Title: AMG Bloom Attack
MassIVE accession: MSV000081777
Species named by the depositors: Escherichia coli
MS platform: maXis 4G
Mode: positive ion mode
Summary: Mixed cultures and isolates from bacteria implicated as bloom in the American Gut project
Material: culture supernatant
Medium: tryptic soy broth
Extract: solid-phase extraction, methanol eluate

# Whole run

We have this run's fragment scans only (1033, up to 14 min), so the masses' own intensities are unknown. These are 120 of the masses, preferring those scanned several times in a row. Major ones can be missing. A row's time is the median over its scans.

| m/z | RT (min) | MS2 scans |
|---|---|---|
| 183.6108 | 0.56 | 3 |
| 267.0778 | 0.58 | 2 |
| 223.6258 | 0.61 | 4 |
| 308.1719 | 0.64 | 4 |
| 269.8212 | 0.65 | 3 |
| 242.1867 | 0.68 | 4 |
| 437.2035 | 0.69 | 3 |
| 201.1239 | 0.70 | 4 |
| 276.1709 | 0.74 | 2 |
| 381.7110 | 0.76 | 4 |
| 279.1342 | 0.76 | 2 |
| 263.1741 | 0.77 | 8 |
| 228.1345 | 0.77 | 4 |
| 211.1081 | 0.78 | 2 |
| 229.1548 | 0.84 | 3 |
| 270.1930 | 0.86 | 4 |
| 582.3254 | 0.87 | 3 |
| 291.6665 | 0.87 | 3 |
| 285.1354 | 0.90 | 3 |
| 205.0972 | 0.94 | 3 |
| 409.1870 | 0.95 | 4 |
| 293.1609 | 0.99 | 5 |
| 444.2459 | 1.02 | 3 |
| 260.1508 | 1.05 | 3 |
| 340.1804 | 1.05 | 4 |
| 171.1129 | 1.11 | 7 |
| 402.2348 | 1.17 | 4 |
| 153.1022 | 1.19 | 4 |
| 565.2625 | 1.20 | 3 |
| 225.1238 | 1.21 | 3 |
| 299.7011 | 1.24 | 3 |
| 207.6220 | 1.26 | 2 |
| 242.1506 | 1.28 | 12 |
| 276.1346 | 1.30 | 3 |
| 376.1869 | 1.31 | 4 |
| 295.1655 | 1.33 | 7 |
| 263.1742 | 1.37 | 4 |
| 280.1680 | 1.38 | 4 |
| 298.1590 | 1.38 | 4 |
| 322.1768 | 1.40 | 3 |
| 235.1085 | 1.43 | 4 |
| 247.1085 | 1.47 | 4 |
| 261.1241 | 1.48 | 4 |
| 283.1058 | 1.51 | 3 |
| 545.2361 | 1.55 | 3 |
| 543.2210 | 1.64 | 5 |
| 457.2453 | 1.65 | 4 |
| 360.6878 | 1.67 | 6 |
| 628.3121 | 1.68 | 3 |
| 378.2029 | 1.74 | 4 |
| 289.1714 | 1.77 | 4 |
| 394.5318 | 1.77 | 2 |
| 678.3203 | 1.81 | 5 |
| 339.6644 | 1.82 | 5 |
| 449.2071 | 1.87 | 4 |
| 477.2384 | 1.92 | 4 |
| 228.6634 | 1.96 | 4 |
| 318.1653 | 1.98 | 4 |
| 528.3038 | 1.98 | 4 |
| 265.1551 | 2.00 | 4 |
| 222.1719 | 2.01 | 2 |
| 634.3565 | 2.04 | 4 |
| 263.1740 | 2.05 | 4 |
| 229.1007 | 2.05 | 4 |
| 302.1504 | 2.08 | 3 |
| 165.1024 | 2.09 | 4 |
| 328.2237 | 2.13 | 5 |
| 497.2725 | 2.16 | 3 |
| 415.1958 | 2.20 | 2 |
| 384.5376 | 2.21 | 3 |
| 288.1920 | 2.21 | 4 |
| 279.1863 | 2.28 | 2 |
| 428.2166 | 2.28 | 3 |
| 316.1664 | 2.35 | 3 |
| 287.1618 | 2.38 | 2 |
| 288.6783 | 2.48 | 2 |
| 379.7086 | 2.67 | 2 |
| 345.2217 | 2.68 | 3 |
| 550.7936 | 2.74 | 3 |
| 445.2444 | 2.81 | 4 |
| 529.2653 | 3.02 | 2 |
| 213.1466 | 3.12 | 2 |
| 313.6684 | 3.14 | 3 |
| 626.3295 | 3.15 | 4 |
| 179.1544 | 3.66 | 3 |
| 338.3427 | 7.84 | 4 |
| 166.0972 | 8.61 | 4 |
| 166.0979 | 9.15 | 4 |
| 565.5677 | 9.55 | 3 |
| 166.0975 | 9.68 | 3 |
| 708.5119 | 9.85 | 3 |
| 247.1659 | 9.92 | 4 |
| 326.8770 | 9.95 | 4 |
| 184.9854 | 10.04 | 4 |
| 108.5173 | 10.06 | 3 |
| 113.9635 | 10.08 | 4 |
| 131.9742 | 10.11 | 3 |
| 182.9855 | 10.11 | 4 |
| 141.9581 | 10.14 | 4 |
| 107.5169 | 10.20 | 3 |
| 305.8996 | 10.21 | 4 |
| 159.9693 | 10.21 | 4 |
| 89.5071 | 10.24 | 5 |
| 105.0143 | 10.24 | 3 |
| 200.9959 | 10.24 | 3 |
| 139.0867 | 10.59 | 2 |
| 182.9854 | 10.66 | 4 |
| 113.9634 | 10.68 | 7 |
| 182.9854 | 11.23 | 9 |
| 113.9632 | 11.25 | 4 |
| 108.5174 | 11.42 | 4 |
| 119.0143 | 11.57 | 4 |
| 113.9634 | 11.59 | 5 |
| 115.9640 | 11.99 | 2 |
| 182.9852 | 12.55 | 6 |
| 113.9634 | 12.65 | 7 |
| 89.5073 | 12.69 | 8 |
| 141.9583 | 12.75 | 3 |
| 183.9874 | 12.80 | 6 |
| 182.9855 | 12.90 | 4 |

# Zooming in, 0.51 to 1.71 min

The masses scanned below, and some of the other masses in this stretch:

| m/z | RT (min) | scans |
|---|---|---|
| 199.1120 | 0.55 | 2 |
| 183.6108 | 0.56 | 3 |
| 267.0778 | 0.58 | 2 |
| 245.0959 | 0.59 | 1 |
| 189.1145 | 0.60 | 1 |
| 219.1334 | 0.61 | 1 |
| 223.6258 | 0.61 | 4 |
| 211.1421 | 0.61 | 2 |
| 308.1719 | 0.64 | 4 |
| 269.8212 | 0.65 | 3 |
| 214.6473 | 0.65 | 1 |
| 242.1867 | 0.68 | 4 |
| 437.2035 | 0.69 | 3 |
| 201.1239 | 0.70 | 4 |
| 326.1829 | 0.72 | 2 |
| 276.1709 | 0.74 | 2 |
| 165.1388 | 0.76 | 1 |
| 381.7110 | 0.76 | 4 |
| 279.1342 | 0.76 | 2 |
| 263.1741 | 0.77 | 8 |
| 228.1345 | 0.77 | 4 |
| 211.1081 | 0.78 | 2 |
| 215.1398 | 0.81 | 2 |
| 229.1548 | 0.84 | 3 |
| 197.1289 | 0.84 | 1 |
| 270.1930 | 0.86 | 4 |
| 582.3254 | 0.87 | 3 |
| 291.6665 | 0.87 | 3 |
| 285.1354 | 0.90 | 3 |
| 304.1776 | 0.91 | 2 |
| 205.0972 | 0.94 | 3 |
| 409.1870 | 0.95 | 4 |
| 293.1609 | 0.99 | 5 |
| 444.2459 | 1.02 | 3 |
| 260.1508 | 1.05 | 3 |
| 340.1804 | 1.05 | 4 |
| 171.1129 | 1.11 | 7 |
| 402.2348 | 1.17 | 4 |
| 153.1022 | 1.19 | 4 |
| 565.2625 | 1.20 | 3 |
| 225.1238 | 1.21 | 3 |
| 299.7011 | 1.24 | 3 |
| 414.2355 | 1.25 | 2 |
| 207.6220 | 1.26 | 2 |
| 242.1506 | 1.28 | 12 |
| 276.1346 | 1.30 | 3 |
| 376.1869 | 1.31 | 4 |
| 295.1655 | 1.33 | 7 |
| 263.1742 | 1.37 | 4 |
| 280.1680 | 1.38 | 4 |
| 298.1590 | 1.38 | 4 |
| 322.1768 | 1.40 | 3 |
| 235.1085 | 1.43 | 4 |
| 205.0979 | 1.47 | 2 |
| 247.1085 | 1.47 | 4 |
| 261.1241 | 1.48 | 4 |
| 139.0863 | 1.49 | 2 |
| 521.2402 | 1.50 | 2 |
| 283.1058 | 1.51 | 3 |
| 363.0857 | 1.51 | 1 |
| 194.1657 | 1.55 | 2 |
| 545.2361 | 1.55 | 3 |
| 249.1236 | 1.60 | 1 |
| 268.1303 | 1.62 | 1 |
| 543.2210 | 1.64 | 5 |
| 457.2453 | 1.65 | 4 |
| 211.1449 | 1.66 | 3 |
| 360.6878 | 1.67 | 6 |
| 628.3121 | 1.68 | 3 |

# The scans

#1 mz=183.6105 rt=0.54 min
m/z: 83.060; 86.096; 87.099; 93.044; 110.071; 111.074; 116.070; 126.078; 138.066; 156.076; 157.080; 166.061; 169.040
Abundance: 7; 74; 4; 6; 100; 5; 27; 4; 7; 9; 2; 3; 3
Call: No confident match or formula.

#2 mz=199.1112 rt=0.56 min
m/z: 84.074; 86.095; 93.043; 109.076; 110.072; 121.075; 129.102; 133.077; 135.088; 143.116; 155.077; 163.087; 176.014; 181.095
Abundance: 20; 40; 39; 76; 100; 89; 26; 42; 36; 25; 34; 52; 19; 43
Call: No annotation.

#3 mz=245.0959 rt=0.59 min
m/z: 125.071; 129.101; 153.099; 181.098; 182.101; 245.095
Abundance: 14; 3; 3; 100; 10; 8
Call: [M+H]+ of C10H16N2O3S; a weak lead is Cyclo(L-Pro-OMet), C[S+]([O-])CCC1NC(=O)C2CCCN2C1=O or something close to it. Likely class: Carboxylic acids and derivatives.
Fragment ions:
  245.095 C10H17N2O3S+ precursor
  181.098 C9H13N2O2+
  125.071 C6H9N2O+

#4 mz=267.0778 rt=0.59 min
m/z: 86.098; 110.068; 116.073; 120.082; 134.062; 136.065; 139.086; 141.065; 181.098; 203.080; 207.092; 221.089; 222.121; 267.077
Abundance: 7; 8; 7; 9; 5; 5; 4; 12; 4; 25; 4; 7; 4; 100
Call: Elutes with scan 3, and together they fit one molecule, C10H16N2O3S, as [M+H]+ there and [M+Na]+ here. So this ion is probably C10H16N2NaO3S+.
Fragment ions:
  267.077 C10H16N2NaO3S+ precursor
  221.089 C9H14N2NaO3+
  203.080 C9H12N2NaO2+
  181.098 C9H13N2O2+
  139.086 C7H11N2O+
  134.062 C5H12NOS+
  120.082 C8H10N+
  86.098 C5H12N+

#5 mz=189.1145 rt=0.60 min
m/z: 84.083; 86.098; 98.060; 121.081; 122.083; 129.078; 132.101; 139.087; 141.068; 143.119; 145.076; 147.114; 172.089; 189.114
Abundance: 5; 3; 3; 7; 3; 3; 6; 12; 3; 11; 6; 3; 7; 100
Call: Tentative composition C10H13N4+. A better scan would help confirm this.

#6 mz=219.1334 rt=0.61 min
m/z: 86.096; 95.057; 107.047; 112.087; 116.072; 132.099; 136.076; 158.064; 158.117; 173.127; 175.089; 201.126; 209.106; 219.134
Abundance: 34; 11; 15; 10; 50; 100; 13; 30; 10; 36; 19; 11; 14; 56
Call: Tentative composition C9H19N2O4+.

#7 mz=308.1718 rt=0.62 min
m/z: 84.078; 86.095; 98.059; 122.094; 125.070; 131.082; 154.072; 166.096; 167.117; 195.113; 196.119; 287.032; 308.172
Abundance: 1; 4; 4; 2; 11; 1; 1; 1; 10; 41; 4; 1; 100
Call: Ion C14H22N5O3+, likely [M+H]+ of C14H21N5O3; structure open.
Fragment ions:
  308.172 C14H22N5O3+ precursor
  195.113 C10H15N2O2+
  167.117 C9H15N2O+
  125.070 C6H9N2O+
  122.094 C8H12N+
  98.059 C5H8NO+
  86.095 C5H12N+

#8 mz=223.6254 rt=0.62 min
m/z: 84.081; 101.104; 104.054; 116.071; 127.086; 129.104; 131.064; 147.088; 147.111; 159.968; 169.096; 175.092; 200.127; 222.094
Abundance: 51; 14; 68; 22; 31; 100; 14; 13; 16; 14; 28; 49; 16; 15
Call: No confident match or formula.

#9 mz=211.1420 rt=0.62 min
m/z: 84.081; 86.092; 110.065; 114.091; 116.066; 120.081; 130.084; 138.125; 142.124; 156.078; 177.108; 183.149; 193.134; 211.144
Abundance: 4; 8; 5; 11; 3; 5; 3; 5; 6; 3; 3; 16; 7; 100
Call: Tentative composition C11H19N2O2+. A better scan would help confirm this.

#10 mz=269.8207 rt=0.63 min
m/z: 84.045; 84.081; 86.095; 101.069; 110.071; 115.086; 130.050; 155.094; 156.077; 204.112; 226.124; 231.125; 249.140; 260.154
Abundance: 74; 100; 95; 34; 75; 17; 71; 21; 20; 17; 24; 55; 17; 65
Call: Unassigned.

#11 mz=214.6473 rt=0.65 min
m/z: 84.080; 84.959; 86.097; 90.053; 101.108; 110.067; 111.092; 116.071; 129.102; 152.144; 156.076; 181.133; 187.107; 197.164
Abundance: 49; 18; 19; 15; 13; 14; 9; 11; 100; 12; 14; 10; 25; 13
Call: No confident match or formula.

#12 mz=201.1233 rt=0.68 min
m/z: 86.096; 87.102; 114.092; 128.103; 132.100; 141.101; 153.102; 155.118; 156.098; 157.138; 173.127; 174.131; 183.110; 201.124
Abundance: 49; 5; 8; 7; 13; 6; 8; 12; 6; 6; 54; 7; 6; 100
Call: Ion C9H17N2O3+, likely [M+H]+ of C9H16N2O3; structure open. Likely class: Carboxylic acids and derivatives.
Possible structures for C9H16N2O3 [M+H]+ (probability):
  CC(C)CC1N=C(O)C(CO)N=C1O (11%)
  something else (89%)
Fragment ions:
  201.124 C9H17N2O3+ precursor
  173.127 C8H17N2O2+
  155.118 C8H15N2O+
  153.102 C8H13N2O+
  141.101 C7H13N2O+
  132.100 C6H14NO2+
  114.092 C6H12NO+
  86.096 C5H12N+

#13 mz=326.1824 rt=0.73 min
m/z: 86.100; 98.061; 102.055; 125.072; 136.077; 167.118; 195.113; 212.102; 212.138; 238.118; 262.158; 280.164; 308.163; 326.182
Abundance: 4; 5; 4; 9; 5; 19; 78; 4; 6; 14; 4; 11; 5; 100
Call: Ion C14H24N5O4+, likely [M+H]+ of C14H23N5O4; structure open. Likely class: Carboxylic acids and derivatives. A better scan would help confirm this.
Fragment ions:
  326.182 C14H24N5O4+ precursor
  238.118 C11H16N3O3+
  212.138 C10H18N3O2+
  212.102 C9H14N3O3+
  195.113 C10H15N2O2+
  167.118 C9H15N2O+
  136.077 C8H10NO+
  102.055 C4H8NO2+
  98.061 C5H8NO+

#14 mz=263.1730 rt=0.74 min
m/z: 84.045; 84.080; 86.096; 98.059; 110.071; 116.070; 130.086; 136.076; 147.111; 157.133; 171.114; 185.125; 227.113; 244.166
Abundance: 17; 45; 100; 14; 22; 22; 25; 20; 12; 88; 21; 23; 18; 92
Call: Tentative composition C15H23N2O2+. A better scan would help confirm this.
Fragment ions:
  171.114 C8H15N2O2+
  157.133 C8H17N2O+
  147.111 C6H15N2O2+
  136.076 C8H10NO+
  130.086 C6H12NO2+
  116.070 C5H10NO2+
  98.059 C5H8NO+
  86.096 C5H12N+
  84.080 C5H10N+
  84.045 C4H6NO+

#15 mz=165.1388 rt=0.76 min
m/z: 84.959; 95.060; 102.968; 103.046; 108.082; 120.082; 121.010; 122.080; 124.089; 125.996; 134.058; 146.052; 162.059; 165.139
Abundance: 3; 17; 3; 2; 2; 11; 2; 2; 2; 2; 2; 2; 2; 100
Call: Tentative composition C10H17N2+.
Fragment ions:
  165.139 C10H17N2+ precursor
  120.082 C8H10N+
  108.082 C7H10N+
  95.060 C5H7N2+

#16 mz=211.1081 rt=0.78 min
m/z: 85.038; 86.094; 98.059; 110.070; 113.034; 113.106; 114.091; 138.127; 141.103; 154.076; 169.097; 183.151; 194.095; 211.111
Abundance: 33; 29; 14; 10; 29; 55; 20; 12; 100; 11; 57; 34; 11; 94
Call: Tentative composition C10H15N2O3+.
Fragment ions:
  169.097 C8H13N2O2+
  141.103 C7H13N2O+
  114.091 C6H12NO+
  113.106 C6H13N2+
  113.034 C4H5N2O2+
  98.059 C5H8NO+
  85.038 C3H5N2O+

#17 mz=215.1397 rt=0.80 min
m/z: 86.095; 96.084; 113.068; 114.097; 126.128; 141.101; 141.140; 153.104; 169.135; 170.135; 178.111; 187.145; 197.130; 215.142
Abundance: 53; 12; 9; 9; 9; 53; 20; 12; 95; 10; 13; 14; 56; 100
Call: Losses from the precursor: CO to 187.145, CH2O2 to 169.135, C2H2O3 to 141.140. Fragments with one fitting formula: 169.135 C9H17N2O+, 141.140 C8H17N2+, 126.128 C8H16N+, 86.095 C5H12N+. Commonly read as 86.095 (leucine or isoleucine immonium), though other structures fit.

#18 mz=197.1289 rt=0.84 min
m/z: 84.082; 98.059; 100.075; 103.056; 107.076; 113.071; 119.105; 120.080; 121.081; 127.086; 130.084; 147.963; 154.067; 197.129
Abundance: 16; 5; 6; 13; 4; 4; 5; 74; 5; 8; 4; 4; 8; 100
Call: Tentative composition C10H17N2O2+.
Fragment ions:
  197.129 C10H17N2O2+ precursor
  130.084 C6H12NO2+
  127.086 C6H11N2O+
  120.080 C8H10N+
  113.071 C5H9N2O+
  100.075 C5H10NO+
  98.059 C5H8NO+
  84.082 C5H10N+

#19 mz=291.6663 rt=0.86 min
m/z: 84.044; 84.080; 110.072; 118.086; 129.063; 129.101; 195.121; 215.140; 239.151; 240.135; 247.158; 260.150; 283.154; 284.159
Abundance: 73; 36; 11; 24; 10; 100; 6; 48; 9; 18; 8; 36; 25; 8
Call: Fragments with one fitting formula: 84.080 C5H10N+. Commonly read as 84.080 (lysine or pipecolate immonium), though other structures fit.

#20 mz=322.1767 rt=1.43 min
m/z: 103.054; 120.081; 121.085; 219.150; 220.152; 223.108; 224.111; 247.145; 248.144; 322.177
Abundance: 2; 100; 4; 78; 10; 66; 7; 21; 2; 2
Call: Likely Val-Phe-Gly, CC(C)C(N)C(=O)NC(Cc1ccccc1)C(=O)NCC(=O)O or a close isomer (C16H23N3O4, [M+H]+). Likely class: Polypeptides.
Fragment ions:
  322.177 C16H24N3O4+ precursor
  247.145 C14H19N2O2+
  223.108 C11H15N2O3+
  219.150 C13H19N2O+
  120.081 C8H10N+

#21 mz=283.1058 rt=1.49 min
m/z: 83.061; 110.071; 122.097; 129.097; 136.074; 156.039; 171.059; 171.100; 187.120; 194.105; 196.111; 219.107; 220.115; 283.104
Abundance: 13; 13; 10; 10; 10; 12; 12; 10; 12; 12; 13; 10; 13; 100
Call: The ion is C14H16N2NaO3+. This ion alone may not settle the call.

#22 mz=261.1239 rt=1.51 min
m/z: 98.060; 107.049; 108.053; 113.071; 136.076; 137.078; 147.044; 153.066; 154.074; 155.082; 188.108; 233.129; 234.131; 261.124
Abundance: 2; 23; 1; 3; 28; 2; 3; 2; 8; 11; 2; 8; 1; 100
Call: Level 2: cyclo(tyrosyl-prolyl) | C14H16N2O3 | [M+H]+ | O=C1C(Cc2ccc(O)cc2)N=C(O)C2CCCN12. (Organic acids and derivatives / Carboxylic acids and derivatives).
Fragment ions:
  261.124 C14H17N2O3+ precursor
  233.129 C13H17N2O2+
  188.108 C12H14NO+
  155.082 C7H11N2O2+
  153.066 C7H9N2O2+
  147.044 C9H7O2+
  136.076 C8H10NO+ tyrosine immonium
  113.071 C5H9N2O+
  107.049 C7H7O+ hydroxybenzyl
  98.060 C5H8NO+

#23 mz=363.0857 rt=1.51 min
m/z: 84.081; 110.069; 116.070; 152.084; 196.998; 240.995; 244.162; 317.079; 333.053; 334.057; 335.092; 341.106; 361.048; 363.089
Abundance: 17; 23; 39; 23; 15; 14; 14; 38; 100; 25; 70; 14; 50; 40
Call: Losses from the precursor: CO to 335.092, CH2O2 to 317.079. Fragments with one fitting formula: 116.070 C5H10NO2+, 84.081 C5H10N+. Commonly read as 84.081 (lysine or pipecolate immonium), though other structures fit.

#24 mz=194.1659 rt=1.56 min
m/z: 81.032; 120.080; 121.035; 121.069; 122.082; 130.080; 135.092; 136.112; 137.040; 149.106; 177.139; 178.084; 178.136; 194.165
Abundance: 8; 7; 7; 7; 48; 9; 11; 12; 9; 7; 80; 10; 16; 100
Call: Tentative composition C11H20N3+.
Fragment ions:
  194.165 C11H20N3+ precursor
  177.139 C11H17N2+
  149.106 C9H13N2+
  136.112 C9H14N+
  135.092 C8H11N2+
  120.080 C8H10N+

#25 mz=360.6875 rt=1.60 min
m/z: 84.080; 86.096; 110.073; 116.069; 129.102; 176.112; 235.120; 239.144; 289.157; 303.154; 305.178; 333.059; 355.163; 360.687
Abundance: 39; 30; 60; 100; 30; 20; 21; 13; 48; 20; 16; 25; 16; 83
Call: Fragments with one fitting formula: 116.069 C5H10NO2+, 86.096 C5H12N+, 84.080 C5H10N+. Commonly read as 86.096 (leucine or isoleucine immonium), 84.080 (lysine or pipecolate immonium), though other structures fit.

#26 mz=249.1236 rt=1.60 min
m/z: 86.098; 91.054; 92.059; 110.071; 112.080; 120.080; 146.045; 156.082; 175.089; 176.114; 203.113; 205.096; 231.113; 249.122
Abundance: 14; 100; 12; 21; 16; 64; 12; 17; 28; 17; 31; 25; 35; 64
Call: Ion C13H17N2O3+, likely [M+H]+ of C13H16N2O3; structure open.
Fragment ions:
  249.122 C13H17N2O3+ precursor
  231.113 C13H15N2O2+
  205.096 C11H13N2O2+
  156.082 C11H10N+
  120.080 C8H10N+
  91.054 C7H7+

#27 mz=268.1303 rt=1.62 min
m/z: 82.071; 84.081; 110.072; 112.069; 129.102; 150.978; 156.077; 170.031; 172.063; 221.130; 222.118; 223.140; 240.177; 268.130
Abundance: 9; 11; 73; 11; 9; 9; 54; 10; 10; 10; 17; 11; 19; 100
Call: Tentative composition C12H18N3O4+. Likely class: Carboxylic acids and derivatives.
Fragment ions:
  268.130 C12H18N3O4+ precursor
  156.077 C6H10N3O2+
  129.102 C6H13N2O+
  110.072 C5H8N3+
  84.081 C5H10N+

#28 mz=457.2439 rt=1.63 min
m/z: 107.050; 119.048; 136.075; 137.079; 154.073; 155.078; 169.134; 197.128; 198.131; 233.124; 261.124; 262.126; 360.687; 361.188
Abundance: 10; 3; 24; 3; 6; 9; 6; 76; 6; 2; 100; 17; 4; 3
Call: [M+H]+ of C24H32N4O5; a weak lead is Mabetailiamide, CC(C)C1NC(=O)C2CCCN2C(=O)C(Cc2ccc(O)cc2)NC(=O)C2CCCN2C1=O or something close to it. Likely class: Carboxylic acids and derivatives.
Fragment ions:
  261.124 C14H17N2O3+
  197.128 C10H17N2O2+
  169.134 C9H17N2O+
  136.075 C8H10NO+
  107.050 C7H7O+

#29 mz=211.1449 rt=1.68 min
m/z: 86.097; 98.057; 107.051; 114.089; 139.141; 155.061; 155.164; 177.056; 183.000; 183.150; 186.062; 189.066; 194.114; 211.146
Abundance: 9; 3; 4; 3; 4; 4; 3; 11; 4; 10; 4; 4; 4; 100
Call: Losses from the precursor: CO to 183.150. Fragments with one fitting formula: 86.097 C5H12N+. Commonly read as 86.097 (leucine or isoleucine immonium), though other structures fit.

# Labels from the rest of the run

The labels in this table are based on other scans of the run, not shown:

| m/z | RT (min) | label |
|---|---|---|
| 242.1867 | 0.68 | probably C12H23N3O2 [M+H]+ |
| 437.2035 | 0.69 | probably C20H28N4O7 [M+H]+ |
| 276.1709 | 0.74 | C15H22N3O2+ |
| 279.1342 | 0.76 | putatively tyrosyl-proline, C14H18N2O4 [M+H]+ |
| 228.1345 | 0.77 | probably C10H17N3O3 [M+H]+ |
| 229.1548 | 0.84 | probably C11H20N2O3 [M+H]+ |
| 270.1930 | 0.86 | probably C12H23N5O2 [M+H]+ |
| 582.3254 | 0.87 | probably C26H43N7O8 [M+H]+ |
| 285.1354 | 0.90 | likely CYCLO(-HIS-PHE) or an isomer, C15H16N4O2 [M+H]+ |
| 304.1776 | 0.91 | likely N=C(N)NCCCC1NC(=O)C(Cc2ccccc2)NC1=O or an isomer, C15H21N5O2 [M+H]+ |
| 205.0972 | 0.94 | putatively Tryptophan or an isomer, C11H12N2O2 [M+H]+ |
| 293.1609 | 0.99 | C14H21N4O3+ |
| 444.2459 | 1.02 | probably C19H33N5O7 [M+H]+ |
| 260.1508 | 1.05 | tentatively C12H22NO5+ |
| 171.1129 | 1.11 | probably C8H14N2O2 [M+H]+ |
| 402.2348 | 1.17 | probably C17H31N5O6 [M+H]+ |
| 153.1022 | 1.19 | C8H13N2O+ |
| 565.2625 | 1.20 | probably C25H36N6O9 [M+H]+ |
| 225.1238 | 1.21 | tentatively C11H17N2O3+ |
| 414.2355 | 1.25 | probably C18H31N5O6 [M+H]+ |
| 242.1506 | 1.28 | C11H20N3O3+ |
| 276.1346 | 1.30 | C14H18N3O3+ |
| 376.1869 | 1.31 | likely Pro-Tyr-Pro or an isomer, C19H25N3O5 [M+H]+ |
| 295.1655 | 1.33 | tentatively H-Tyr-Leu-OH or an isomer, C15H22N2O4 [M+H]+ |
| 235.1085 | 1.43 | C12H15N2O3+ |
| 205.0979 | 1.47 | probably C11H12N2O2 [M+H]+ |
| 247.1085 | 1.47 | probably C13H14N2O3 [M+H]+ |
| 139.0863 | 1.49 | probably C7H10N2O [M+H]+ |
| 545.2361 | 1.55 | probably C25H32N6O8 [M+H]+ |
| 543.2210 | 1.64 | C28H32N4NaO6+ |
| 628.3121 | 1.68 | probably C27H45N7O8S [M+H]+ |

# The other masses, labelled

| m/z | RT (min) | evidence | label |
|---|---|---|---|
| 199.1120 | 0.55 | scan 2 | not assigned |
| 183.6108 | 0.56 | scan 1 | not assigned |
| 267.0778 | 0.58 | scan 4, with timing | probably [M+Na]+ of the molecule that gives 245.0959 (tentatively Cyclo(L-Pro-OMet) or an isomer) |
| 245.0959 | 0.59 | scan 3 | tentatively Cyclo(L-Pro-OMet) or an isomer, C10H16N2O3S [M+H]+ |
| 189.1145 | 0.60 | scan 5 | tentatively C10H13N4+ |
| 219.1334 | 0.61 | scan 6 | tentatively C9H19N2O4+ |
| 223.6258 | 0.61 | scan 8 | not assigned |
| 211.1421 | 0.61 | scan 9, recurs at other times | tentatively C11H19N2O2+ (perhaps background, or a peak's tail) |
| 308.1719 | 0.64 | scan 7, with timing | probably [M+H-H2O]+ of the molecule that gives 326.1829 (C14H23N5O4) |
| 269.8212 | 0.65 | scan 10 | not assigned |
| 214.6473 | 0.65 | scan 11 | not assigned |
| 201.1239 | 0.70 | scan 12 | probably C9H16N2O3 [M+H]+ |
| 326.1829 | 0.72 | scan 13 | probably C14H23N5O4 [M+H]+ |
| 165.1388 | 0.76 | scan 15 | tentatively C10H17N2+ |
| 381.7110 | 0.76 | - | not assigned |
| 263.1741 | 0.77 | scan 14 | tentatively C15H23N2O2+ |
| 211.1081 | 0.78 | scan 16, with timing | probably [M+H-NH3]+ of the molecule that gives 228.1345 (C10H17N3O3) |
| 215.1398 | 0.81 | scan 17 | not assigned |
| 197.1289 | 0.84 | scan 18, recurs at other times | tentatively C10H17N2O2+ (perhaps background, or a peak's tail) |
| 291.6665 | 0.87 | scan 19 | not assigned |
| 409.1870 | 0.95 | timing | probably [2M+H]+ of the molecule that gives 205.0972 (putatively Tryptophan or an isomer) |
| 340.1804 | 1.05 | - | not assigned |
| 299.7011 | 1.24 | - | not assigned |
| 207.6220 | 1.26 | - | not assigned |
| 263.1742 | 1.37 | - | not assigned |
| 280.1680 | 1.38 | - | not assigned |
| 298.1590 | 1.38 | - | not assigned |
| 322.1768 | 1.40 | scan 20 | likely Val-Phe-Gly or an isomer, C16H23N3O4 [M+H]+ |
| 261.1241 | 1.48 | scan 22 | putatively cyclo(tyrosyl-prolyl), C14H16N2O3 [M+H]+ |
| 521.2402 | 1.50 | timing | probably [2M+H]+ of the molecule that gives 261.1241 (putatively cyclo(tyrosyl-prolyl)) |
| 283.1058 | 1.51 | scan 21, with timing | probably [M+Na]+ of the molecule that gives 261.1241 (putatively cyclo(tyrosyl-prolyl)) |
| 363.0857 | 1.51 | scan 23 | not assigned |
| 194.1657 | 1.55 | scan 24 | tentatively C11H20N3+ |
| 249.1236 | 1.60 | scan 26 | probably C13H16N2O3 [M+H]+ |
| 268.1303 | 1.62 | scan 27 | tentatively C12H18N3O4+ |
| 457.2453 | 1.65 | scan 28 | tentatively Mabetailiamide or an isomer, C24H32N4O5 [M+H]+ |
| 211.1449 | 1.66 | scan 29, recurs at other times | not assigned (perhaps background, or a peak's tail) |
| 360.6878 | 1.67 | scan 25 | not assigned |

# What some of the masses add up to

- At 0.59 min, 2 masses probably come from one molecule, tentatively Cyclo(L-Pro-OMet) or an isomer (C10H16N2O3S): 245.0959 [M+H]+ and 267.0778 [M+Na]+.
- At 0.72 min, 2 masses probably come from one molecule, C14H23N5O4: 326.1829 [M+H]+ and 308.1719 [M+H-H2O]+.
- At 0.77 min, 2 masses probably come from one molecule, C10H17N3O3: 228.1345 [M+H]+ and 211.1081 [M+H-NH3]+.
- At 0.94 min, 2 masses probably come from one molecule, putatively Tryptophan or an isomer (C11H12N2O2): 205.0972 [M+H]+ and 409.1870 [2M+H]+.
- At 1.48 min, 3 masses probably come from one molecule, putatively cyclo(tyrosyl-prolyl) (C14H16N2O3): 261.1241 [M+H]+, 283.1058 [M+Na]+ and 521.2402 [2M+H]+.